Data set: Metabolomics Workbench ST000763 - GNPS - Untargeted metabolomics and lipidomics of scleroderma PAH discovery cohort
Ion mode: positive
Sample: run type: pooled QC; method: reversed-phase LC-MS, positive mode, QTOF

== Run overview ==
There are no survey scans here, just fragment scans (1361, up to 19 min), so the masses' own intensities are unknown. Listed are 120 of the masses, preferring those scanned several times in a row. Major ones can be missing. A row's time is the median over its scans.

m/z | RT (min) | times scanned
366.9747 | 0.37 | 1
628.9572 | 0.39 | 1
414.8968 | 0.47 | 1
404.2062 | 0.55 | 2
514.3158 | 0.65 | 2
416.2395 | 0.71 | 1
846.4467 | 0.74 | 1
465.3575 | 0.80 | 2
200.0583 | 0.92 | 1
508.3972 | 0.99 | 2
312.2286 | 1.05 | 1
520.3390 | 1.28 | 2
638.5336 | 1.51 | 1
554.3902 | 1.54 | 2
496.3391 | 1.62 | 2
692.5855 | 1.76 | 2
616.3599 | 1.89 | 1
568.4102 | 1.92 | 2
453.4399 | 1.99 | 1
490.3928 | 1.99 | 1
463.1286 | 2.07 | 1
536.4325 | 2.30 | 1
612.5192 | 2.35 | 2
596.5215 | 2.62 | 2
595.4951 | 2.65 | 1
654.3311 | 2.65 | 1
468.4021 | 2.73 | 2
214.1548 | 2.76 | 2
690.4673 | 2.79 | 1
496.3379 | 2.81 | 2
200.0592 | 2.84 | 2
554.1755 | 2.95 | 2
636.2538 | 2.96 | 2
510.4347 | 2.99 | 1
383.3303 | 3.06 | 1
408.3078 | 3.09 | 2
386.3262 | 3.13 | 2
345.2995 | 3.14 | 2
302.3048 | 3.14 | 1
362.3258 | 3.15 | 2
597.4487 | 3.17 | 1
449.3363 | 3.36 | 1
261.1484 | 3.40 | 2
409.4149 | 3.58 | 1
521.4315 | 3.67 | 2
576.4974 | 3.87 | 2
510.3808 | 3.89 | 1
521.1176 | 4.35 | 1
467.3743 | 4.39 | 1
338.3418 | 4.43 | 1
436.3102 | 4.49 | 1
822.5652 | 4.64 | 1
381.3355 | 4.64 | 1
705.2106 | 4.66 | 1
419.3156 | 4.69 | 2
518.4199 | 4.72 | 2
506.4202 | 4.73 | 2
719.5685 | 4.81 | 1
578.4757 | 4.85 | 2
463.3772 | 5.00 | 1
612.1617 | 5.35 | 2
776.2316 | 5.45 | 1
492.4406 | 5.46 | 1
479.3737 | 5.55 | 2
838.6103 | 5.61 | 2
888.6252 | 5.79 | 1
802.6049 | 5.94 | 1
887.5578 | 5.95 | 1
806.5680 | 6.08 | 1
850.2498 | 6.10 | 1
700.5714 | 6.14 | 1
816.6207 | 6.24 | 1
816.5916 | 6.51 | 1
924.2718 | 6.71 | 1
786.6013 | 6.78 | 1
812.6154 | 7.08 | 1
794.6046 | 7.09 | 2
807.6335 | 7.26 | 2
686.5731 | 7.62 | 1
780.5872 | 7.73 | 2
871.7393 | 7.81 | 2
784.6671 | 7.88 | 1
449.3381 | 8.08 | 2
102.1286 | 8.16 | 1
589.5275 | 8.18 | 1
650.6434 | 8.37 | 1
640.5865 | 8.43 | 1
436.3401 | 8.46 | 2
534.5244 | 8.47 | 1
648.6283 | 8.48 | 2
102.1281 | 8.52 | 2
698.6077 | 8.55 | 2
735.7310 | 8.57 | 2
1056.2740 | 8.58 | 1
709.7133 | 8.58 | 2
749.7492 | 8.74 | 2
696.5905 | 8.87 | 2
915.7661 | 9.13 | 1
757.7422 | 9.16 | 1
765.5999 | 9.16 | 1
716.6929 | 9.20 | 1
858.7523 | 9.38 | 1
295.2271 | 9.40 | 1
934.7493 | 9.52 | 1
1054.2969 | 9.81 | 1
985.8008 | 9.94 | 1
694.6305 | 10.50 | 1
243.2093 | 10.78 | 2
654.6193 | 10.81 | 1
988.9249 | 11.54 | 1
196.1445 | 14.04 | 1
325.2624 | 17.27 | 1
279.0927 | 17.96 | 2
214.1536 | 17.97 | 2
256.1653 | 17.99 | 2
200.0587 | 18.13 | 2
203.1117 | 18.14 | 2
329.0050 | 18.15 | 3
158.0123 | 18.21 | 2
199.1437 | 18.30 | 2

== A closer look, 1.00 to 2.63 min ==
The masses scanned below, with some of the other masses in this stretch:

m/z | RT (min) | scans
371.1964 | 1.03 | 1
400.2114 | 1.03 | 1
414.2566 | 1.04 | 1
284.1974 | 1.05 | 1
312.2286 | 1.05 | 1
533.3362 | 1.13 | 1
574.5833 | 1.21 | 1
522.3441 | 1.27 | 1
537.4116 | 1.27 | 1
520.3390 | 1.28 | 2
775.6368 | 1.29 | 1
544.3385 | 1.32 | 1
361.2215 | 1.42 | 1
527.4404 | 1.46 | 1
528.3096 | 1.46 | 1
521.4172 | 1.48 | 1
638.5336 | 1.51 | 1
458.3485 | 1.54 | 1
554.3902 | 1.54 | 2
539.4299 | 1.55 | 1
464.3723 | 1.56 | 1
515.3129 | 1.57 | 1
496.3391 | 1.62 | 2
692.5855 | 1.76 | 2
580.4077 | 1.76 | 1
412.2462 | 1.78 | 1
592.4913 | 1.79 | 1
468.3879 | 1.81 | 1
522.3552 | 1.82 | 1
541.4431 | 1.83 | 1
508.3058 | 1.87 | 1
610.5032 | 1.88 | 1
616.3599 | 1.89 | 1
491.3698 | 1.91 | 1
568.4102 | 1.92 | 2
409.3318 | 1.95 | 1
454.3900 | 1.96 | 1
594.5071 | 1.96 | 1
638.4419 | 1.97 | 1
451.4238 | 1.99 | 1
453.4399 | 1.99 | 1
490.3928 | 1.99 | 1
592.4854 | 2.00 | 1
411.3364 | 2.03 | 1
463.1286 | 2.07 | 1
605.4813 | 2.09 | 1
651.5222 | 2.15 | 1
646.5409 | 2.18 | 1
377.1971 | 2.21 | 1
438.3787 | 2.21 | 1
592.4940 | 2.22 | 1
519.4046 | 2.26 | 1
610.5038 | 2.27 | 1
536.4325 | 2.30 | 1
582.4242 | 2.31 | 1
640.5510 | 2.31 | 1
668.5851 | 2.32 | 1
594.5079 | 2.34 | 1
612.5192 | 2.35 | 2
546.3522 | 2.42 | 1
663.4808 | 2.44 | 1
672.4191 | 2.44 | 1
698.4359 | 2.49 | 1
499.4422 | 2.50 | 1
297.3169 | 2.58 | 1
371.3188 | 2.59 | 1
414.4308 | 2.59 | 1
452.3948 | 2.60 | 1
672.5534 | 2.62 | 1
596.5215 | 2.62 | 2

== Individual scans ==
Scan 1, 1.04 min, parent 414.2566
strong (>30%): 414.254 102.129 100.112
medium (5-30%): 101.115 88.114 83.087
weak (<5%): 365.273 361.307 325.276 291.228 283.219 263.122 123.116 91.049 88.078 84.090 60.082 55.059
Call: By mass alone: 102.129 C6H16N+, 100.112 C6H14N+.

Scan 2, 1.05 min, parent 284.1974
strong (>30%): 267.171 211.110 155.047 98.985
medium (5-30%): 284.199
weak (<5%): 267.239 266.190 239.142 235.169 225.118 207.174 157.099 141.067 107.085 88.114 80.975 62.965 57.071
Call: [M+NH4]+ of C12H27O4P: Tributyl phosphate, CCCCOP(=O)(OCCCC)OCCCC. Confidence 0.96. Class: Organic phosphoric acids and derivatives.
Ranked candidates for C12H27O4P [M+NH4]+: Tributyl phosphate, CCCCOP(=O)(OCCCC)OCCCC, p=96%; none of these, p=4%
Fragment ions: 98.985 H4O4P+; 155.047 C4H12O4P+; 211.110 C8H20O4P+ (loss of C4H11N); 267.171 C12H28O4P+ (loss of NH3); 284.199 precursor

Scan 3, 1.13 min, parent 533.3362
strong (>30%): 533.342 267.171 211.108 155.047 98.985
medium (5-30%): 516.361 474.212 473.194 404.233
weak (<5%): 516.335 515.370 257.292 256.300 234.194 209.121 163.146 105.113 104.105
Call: Appears at about the same time as scan 2, and the two masses fit one molecule, C12H27O4P, as [M+NH4]+ there and [2M+H]+ here. That would make the ion C24H55O8P2+.
Fragment ions: 98.985 H4O4P+; 155.047 C4H12O4P+; 211.108 C8H20O4P+; 267.171 C12H28O4P+; 533.342 precursor

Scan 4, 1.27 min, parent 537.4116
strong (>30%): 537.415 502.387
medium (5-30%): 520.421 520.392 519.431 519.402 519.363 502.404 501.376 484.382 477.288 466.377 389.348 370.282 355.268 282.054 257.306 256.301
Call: Mass differences fit H2O to 519.402.

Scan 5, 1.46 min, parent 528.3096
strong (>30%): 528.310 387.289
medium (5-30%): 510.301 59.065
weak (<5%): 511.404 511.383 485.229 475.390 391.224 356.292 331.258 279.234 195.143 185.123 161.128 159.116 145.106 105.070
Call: Level 3: LPE 22:5 | C27H46NO7P | [M+H]+. The chain is known only by its carbons and double bonds.
Fragment ions: 387.289 C25H39O3+; 510.301 C27H45NO6P+ (loss of H2O); 528.310 precursor

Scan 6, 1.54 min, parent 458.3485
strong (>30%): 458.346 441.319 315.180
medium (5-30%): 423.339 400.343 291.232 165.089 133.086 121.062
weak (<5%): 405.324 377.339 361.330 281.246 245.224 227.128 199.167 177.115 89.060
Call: Ion C25H48NO6+, likely [M+NH4]+ of C25H44O6; structure open. Confidence 0.96.
Ranked candidates for C25H44O6 [M+NH4]+: CCCCCCC(C)(C)c1ccc(OCCOCCOCCOCCOCCO)cc1, p=50%; CCCCCCCCCc1ccc(OCCOCCOCCOCCOCCO)cc1, p=6%; CCC(C)CCC(CC)c1ccc(OCCOCCOCCOCCOCCO)cc1, p=4%; CCCCCC(C)(CC)c1ccc(OCCOCCOCCOCCOCCO)cc1, p=4%; none of these, p=36%
Fragment ions: 227.128 C12H19O4+; 281.246 C18H33O2+; 315.180 C16H27O6+; 361.330 C21H45O4+ (loss of C4H3NO2); 400.343 C23H46NO4+ (loss of C2H2O2); 441.319 C25H45O6+ (loss of NH3); 458.346 precursor

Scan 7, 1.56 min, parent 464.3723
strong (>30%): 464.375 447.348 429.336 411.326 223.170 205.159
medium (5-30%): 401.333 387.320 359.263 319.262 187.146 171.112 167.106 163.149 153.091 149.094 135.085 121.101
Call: Best ion formula, uncertain: C28H50NO4+. Confidence 0.81.
Fragment ions: 121.101 C9H13+; 153.091 C9H13O2+; 163.149 C12H19+; 167.106 C10H15O2+; 205.159 C14H21O+; 223.170 C14H23O2+; 319.262 C21H35O2+; 411.326 C28H43O2+ (loss of 2 H2O + NH3); 429.336 C28H45O3+ (loss of H2O + NH3); 447.348 C28H47O4+ (loss of NH3); 464.375 precursor

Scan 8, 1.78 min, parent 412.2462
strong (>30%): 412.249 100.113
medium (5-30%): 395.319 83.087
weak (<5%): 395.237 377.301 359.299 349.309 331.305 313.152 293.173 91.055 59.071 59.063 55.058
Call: By mass alone: 100.113 C6H14N+. Tentative formulas, best first: C25H34NO4+, score 0.31; C18H39NO7P+, score 0.15.

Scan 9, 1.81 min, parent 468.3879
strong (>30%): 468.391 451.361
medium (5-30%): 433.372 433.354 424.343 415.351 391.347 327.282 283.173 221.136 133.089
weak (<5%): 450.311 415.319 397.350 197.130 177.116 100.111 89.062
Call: Ion C24H54NO7+, likely [M+NH4]+ of C24H50O7; structure open. This scan alone may not settle the call. Confidence 0.91.
Ranked candidates for C24H50O7 [M+NH4]+: Hexaethylene glycol monododecyl ether, CCCCCCCCCCCCOCCOCCOCCOCCOCCOCCO, p=41%; CCCCCCCCCCC(C)OCCOCCOCCOCCOCCOCCO (in silico), p=4%; CCCCCCCC(CCCC)OCCOCCOCCOCCOCCOCCO, p=3%; none of these, p=52%
Fragment ions: 283.173 C12H27O7+; 433.354 C24H49O6+ (loss of H2O + NH3); 451.361 C24H51O7+ (loss of NH3); 468.391 precursor

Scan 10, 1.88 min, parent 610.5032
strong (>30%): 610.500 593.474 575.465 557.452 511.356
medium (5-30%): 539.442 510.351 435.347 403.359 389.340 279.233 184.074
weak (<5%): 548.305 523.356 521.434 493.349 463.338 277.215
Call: Ion C36H68NO6+, likely [M+NH4]+ of C36H64O6; structure open. Confidence 0.98.
Fragment ions: 279.233 C18H31O2+; 389.340 C26H45O2+; 403.359 C27H47O2+; 435.347 C27H47O4+; 521.434 C36H57O2+; 557.452 C36H61O4+ (loss of 2 H2O + NH3); 575.465 C36H63O5+ (loss of H2O + NH3); 593.474 C36H65O6+ (loss of NH3); 610.500 precursor

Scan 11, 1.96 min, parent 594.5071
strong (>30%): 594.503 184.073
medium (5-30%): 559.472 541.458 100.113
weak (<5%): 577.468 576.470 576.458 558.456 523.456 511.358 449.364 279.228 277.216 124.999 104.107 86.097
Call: Mass differences fit H2O + NH3 to 559.472. By mass alone: 100.113 C6H14N+.

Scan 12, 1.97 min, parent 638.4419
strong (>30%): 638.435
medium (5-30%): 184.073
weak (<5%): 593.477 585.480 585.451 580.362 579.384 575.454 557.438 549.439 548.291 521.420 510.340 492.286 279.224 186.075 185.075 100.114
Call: Ion C32H65NO9P+, likely [M+H]+ of C32H64NO9P; structure open. Confidence 0.82. Class: Glycerophospholipids.
Fragment ions: 184.073 C5H15NO4P+; 580.362 C28H55NO9P+ (loss of C4H10); 638.435 precursor

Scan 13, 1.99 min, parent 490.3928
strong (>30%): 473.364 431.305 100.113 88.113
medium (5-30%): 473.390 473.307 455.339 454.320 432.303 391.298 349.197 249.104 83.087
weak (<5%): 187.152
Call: By mass alone: 100.113 C6H14N+, 88.113 C5H14N+. Tentative formulas, best first: C27H56NO4S+, score 0.16.

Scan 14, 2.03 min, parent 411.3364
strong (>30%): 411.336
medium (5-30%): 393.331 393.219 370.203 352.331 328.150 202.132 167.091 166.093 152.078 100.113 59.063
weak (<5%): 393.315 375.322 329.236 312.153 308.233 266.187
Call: By mass alone: 100.113 C6H14N+.

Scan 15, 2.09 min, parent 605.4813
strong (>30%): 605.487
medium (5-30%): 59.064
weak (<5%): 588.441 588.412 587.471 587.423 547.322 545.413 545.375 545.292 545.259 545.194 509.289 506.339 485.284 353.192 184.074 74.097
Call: Mass differences fit H2O to 587.471. By mass alone: 74.097 C4H12N+.

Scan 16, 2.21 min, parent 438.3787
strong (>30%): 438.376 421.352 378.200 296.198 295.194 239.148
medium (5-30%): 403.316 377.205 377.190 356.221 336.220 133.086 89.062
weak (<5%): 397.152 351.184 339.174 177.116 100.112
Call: Best ion formula, uncertain: C23H52NO6+. This scan alone may not settle the call.

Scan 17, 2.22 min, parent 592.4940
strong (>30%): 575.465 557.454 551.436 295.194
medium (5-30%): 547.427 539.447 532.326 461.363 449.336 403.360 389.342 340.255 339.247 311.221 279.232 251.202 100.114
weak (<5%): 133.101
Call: Best ion formula, uncertain: C36H66NO5+. Confidence 0.66.
Fragment ions: 133.101 C10H13+; 251.202 C16H27O2+; 279.232 C18H31O2+; 295.194 C20H25NO+•; 311.221 C18H31O4+; 389.342 C26H45O2+; 403.360 C27H47O2+; 461.363 C29H49O4+; 539.447 C36H59O3+ (loss of 2 H2O + NH3); 557.454 C36H61O4+ (loss of H2O + NH3); 575.465 C36H63O5+ (loss of NH3)

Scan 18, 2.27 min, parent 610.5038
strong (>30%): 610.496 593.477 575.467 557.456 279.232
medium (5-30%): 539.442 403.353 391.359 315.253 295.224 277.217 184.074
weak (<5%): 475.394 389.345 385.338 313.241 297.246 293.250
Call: Ion C36H68NO6+, likely [M+NH4]+ of C36H64O6; structure open. Confidence 0.97.
Fragment ions: 277.217 C18H29O2+; 279.232 C18H31O2+; 315.253 C18H35O4+; 391.359 C26H47O2+; 539.442 C36H59O3+; 557.456 C36H61O4+ (loss of 2 H2O + NH3); 575.467 C36H63O5+ (loss of H2O + NH3); 593.477 C36H65O6+ (loss of NH3)

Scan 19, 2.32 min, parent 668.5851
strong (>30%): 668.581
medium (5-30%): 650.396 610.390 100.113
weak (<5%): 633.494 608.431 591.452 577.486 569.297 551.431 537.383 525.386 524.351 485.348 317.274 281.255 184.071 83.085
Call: By mass alone: 100.113 C6H14N+, 83.085 C6H11+.

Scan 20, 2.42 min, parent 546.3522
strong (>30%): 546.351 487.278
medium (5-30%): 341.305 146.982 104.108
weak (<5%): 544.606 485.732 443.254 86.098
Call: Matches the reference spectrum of LPC 18:0: C26H54NO7P, ion [M+Na]+.
Fragment ions: 104.108 C5H14NO+; 146.982 C2H5NaO4P+; 341.305 C21H41O3+; 443.254 C21H41NaO6P+; 487.278 C23H45NaO7P+ (loss of C3H9N); 546.351 precursor

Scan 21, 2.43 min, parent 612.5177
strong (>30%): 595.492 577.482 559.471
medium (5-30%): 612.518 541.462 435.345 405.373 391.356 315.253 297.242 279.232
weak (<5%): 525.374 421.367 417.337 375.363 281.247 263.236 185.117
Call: Ion C36H70NO6+, likely [M+NH4]+ of C36H66O6; structure open. Confidence 0.86.
Fragment ions: 279.232 C18H31O2+; 297.242 C18H33O3+; 315.253 C18H35O4+; 391.356 C26H47O2+; 405.373 C27H49O2+; 421.367 C27H49O3+; 541.462 C36H61O3+; 559.471 C36H63O4+ (loss of 2 H2O + NH3); 577.482 C36H65O5+ (loss of H2O + NH3); 595.492 C36H67O6+ (loss of NH3); 612.518 precursor

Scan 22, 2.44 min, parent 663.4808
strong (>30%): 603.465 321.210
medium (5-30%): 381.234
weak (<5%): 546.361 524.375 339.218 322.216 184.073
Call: Best ion formula, uncertain: C37H68NaO8+. Another ion of the same compound would help confirm this.

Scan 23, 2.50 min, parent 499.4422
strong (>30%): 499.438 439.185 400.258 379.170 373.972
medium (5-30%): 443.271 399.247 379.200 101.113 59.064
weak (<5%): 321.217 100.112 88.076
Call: By mass alone: 100.112 C6H14N+, 88.076 C4H10NO+.

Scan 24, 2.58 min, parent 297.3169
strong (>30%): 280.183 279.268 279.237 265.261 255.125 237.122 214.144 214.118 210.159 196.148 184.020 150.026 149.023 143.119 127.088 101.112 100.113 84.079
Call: No confident match or formula.

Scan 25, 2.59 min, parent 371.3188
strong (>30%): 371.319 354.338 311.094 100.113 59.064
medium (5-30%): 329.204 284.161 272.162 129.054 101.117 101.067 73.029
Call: By mass alone: 100.113 C6H14N+, 73.029 C3H5O2+.

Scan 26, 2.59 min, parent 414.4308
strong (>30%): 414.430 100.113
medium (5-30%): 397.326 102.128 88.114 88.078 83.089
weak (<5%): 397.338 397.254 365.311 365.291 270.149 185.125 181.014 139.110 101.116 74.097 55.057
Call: By mass alone: 102.128 C6H16N+, 100.113 C6H14N+. Tentative formulas, best first: C26H56NO2+, score 0.22.

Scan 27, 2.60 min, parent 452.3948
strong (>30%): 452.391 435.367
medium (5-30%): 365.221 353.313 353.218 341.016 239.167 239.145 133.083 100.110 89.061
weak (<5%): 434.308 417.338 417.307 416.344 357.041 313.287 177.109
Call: Mass differences fit NH3 to 435.367.

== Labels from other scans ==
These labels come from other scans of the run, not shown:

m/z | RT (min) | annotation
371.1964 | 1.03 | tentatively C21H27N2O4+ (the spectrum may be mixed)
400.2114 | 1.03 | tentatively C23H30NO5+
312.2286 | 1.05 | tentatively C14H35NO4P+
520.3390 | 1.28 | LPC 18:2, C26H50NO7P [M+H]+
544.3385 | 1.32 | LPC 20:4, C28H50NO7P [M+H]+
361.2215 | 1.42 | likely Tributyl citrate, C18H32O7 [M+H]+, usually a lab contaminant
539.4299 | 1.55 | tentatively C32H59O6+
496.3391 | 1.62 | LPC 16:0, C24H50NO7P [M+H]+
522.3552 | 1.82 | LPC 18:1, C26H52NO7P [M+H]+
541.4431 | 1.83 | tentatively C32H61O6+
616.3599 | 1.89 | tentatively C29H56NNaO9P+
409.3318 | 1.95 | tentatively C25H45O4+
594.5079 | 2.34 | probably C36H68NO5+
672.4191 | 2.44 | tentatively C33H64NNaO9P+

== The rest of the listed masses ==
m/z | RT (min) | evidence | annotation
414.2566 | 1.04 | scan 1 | not assigned
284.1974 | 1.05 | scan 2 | Tributyl phosphate, C12H27O4P [M+NH4]+, usually a lab contaminant
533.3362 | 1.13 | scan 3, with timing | probably [2M+H]+ of the molecule that gives 284.1974 (Tributyl phosphate), usually a lab contaminant
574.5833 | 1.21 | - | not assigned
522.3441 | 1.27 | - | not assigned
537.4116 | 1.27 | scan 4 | not assigned
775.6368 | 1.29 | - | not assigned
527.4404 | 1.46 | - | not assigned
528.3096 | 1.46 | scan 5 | LPE 22:5, C27H46NO7P [M+H]+
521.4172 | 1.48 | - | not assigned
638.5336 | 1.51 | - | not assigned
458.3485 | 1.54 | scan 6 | probably C25H44O6 [M+NH4]+
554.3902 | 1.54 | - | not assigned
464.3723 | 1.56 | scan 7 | tentatively C28H50NO4+
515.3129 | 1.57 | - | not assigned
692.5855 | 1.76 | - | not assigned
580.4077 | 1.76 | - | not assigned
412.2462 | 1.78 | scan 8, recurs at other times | not assigned (perhaps background, or a peak's tail)
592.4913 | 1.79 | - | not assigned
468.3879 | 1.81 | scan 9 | probably C24H50O7 [M+NH4]+
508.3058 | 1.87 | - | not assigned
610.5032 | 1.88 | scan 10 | probably C36H64O6 [M+NH4]+
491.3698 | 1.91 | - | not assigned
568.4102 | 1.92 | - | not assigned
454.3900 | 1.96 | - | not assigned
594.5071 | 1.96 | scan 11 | not assigned
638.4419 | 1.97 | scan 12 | probably C32H64NO9P [M+H]+
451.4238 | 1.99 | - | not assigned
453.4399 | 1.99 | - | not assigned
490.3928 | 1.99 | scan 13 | not assigned
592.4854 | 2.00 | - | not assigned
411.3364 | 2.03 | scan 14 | not assigned
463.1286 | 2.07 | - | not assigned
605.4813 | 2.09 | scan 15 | not assigned
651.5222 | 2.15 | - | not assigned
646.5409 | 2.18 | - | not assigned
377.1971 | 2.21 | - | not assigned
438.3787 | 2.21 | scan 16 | tentatively C23H52NO6+
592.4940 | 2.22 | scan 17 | tentatively C36H66NO5+
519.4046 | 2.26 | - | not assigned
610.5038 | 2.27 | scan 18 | probably C36H64O6 [M+NH4]+
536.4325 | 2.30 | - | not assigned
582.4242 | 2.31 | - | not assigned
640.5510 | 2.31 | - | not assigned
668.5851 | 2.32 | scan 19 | not assigned
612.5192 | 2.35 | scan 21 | probably C36H66O6 [M+NH4]+
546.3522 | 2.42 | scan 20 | putatively LPC 18:0, C26H54NO7P [M+Na]+
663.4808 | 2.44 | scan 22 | tentatively C37H68NaO8+
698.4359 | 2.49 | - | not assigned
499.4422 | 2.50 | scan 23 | not assigned
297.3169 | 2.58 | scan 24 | not assigned
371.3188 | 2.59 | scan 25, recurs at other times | not assigned (perhaps background, or a peak's tail)
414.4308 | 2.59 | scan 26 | not assigned
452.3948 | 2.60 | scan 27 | not assigned
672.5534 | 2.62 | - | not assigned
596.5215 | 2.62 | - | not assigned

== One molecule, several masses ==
- At 1.05 min, 2 masses probably come from one molecule, Tributyl phosphate (C12H27O4P), usually a lab contaminant: 284.1974 [M+NH4]+ and 533.3362 [2M+H]+.